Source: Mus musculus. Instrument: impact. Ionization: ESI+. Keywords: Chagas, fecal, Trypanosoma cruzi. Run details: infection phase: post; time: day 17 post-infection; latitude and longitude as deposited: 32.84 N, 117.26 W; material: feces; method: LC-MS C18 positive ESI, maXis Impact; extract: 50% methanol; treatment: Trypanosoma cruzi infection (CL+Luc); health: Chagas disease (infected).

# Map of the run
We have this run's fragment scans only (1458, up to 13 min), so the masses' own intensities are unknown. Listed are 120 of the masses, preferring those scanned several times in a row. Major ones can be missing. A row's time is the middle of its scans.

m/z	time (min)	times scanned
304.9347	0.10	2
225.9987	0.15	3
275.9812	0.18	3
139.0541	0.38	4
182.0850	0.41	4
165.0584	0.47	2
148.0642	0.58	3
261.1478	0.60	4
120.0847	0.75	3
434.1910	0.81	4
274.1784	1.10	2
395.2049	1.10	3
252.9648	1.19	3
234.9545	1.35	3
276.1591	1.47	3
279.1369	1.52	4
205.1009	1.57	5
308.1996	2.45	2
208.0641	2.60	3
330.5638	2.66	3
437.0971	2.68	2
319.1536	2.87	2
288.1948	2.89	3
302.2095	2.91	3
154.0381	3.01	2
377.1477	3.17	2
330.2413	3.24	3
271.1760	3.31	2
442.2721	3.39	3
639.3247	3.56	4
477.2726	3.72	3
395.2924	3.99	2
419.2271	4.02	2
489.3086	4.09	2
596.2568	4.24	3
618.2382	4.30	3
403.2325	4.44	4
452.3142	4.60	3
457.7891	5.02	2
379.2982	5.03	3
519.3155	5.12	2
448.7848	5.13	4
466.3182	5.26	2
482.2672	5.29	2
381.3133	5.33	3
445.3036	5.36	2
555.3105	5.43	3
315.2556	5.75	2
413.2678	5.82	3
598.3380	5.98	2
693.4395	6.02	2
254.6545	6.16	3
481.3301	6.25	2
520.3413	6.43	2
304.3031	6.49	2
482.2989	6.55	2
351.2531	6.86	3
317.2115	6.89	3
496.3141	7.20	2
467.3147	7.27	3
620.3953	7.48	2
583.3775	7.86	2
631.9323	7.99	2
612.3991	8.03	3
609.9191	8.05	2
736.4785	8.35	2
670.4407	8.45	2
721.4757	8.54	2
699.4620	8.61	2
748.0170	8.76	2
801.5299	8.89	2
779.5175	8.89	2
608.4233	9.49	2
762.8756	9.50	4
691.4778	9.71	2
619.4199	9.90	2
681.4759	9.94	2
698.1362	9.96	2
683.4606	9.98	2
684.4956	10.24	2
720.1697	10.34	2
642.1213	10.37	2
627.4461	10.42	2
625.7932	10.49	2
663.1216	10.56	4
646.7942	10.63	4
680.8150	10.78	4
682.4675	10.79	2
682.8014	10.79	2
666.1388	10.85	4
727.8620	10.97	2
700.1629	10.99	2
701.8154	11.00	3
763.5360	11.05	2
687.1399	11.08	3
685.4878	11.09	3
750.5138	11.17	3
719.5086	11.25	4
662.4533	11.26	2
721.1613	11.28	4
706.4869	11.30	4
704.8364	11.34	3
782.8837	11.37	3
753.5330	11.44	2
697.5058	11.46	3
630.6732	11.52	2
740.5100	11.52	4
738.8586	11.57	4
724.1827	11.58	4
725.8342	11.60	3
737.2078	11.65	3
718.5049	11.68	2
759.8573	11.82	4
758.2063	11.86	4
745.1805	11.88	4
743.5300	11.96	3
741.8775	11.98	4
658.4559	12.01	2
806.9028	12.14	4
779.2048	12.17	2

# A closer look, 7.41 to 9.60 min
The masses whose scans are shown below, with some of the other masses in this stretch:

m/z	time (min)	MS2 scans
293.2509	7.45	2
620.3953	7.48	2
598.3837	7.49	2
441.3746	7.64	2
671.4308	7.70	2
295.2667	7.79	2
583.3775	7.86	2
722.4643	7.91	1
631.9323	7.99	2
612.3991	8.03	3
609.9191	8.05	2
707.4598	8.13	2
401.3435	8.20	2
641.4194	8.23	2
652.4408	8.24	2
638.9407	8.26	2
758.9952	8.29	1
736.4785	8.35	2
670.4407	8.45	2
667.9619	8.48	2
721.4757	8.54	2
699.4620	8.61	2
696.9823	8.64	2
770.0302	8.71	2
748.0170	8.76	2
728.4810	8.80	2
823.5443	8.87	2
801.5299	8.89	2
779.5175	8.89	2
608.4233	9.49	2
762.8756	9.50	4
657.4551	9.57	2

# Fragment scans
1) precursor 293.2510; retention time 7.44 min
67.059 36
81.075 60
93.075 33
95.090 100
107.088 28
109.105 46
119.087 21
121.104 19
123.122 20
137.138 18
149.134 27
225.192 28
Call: Composition C19H33O2+; not identified further. This scan alone may not settle the call. Much of the strong signal is not assigned to this ion.

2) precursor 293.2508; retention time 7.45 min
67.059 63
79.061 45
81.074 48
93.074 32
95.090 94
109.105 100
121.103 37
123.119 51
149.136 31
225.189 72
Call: Tentative composition C19H33O2+. This scan alone may not settle the call. Much of the strong signal is not assigned to this ion.

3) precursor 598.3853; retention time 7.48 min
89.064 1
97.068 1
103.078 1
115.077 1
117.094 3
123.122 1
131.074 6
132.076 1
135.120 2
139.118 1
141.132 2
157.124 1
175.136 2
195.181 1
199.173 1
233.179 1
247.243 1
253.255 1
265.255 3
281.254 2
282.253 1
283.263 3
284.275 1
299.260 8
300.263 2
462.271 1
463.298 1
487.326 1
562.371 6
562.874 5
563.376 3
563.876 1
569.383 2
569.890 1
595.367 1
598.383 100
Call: No confident match or formula.

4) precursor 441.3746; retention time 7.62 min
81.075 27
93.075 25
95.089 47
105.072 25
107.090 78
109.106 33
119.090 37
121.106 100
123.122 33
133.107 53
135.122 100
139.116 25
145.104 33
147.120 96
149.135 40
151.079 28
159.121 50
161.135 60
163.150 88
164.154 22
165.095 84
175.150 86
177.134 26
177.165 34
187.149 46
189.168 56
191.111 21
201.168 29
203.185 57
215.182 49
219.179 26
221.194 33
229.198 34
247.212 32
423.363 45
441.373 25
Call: Composition C30H49O2+; not identified further. This scan alone may not settle the call. Much of the strong signal is not assigned to this ion.

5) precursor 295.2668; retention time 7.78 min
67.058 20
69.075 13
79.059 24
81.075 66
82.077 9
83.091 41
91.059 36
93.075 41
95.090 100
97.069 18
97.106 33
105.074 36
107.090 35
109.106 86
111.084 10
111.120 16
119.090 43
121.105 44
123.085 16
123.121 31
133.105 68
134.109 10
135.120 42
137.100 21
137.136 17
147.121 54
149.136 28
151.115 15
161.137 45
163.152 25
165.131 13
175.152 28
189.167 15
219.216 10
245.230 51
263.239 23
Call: Tentative composition C19H35O2+. Much of the strong signal is not assigned to this ion.

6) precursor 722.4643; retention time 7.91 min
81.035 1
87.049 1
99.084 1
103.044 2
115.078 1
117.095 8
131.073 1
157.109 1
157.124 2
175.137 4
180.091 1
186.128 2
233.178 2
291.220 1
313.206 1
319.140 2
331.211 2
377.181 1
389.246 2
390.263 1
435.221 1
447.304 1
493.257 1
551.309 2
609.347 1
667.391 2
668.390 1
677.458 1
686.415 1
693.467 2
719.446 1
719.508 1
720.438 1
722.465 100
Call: Not annotated.

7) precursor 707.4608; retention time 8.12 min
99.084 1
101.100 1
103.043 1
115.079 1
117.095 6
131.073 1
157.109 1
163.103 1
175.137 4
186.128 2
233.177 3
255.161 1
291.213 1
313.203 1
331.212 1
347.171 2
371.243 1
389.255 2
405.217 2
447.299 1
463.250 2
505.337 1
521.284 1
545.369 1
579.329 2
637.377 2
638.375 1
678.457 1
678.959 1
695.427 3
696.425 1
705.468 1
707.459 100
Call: Tentative composition C34H68NaO13+. This scan alone may not settle the call.

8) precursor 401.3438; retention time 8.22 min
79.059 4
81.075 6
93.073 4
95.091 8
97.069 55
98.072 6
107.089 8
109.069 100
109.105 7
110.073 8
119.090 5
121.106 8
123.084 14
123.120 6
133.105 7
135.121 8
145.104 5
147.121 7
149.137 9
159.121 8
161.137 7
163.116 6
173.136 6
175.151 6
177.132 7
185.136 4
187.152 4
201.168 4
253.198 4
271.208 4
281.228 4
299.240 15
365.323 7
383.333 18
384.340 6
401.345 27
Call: Likely formula C27H44O2 ([M+H]+, ion C27H45O2+). Much of the strong signal is not assigned to this ion.

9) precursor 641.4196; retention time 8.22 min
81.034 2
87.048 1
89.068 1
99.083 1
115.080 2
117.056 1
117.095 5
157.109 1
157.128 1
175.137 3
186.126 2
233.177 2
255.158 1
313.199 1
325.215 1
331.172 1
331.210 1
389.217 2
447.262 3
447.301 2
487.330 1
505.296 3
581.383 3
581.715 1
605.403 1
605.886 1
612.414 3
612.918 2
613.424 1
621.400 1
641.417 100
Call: Mass differences fit CO to 613.424.

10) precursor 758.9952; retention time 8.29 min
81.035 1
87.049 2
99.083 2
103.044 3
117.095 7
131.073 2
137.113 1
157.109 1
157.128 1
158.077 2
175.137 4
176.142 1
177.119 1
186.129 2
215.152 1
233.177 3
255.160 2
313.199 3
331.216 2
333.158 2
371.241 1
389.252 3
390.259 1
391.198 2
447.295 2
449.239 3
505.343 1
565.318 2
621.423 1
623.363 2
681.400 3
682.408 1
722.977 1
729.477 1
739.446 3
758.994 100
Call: Mass differences fit 2 H2O to 722.977.

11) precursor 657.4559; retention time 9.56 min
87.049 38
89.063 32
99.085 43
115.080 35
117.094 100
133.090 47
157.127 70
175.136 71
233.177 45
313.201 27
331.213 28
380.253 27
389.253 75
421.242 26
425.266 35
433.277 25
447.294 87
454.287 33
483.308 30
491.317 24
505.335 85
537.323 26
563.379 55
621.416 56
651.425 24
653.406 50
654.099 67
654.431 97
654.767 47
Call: Tentative composition C34H66NaO10+. The call may need more than this one scan. Much of the strong signal is not assigned to this ion.

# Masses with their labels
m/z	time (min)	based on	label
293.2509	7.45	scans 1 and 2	probably C19H33O2+ (the spectrum may be mixed)
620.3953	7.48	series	likely a PEG-type polymer or detergent, one of a series with steps of C2H4O
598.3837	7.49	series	likely a PEG-type polymer or detergent, one of a series with steps of C2H4O
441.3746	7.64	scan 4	probably C30H49O2+ (the spectrum may be mixed)
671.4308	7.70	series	likely a PEG-type polymer or detergent, one of a series with steps of C2H4O
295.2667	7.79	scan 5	tentatively C19H35O2+ (the spectrum may be mixed)
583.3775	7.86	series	likely a PEG-type polymer or detergent, one of a series with steps of C2H4O
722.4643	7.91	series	likely a PEG-type polymer or detergent, one of a series with steps of C2H4O
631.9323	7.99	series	likely a PEG-type polymer or detergent, one of a series with steps of C2H4O
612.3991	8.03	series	likely a PEG-type polymer or detergent, one of a series with steps of C2H4O
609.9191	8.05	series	likely a PEG-type polymer or detergent, one of a series with steps of C2H4O
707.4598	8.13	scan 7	tentatively C34H68NaO13+, in a PEG-type series, so probably a contaminant
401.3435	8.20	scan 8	probably C27H44O2 [M+H]+ (the spectrum may be mixed)
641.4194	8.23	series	likely a PEG-type polymer or detergent, one of a series with steps of C2H4O
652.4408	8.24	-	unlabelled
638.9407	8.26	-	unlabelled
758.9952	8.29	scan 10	unlabelled
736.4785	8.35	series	likely a PEG-type polymer or detergent, one of a series with steps of C2H4O
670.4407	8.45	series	likely a PEG-type polymer or detergent, one of a series with steps of C2H4O
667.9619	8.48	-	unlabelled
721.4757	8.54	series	likely a PEG-type polymer or detergent, one of a series with steps of C2H4O
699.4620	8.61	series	likely a PEG-type polymer or detergent, one of a series with steps of C2H4O
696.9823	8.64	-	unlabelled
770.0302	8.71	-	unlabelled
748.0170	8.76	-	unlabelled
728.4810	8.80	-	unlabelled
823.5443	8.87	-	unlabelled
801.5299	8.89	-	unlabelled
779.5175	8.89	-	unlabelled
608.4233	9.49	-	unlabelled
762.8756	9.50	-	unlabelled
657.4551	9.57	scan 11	tentatively C34H66NaO10+ (the spectrum may be mixed), in a PEG-type series, so probably a contaminant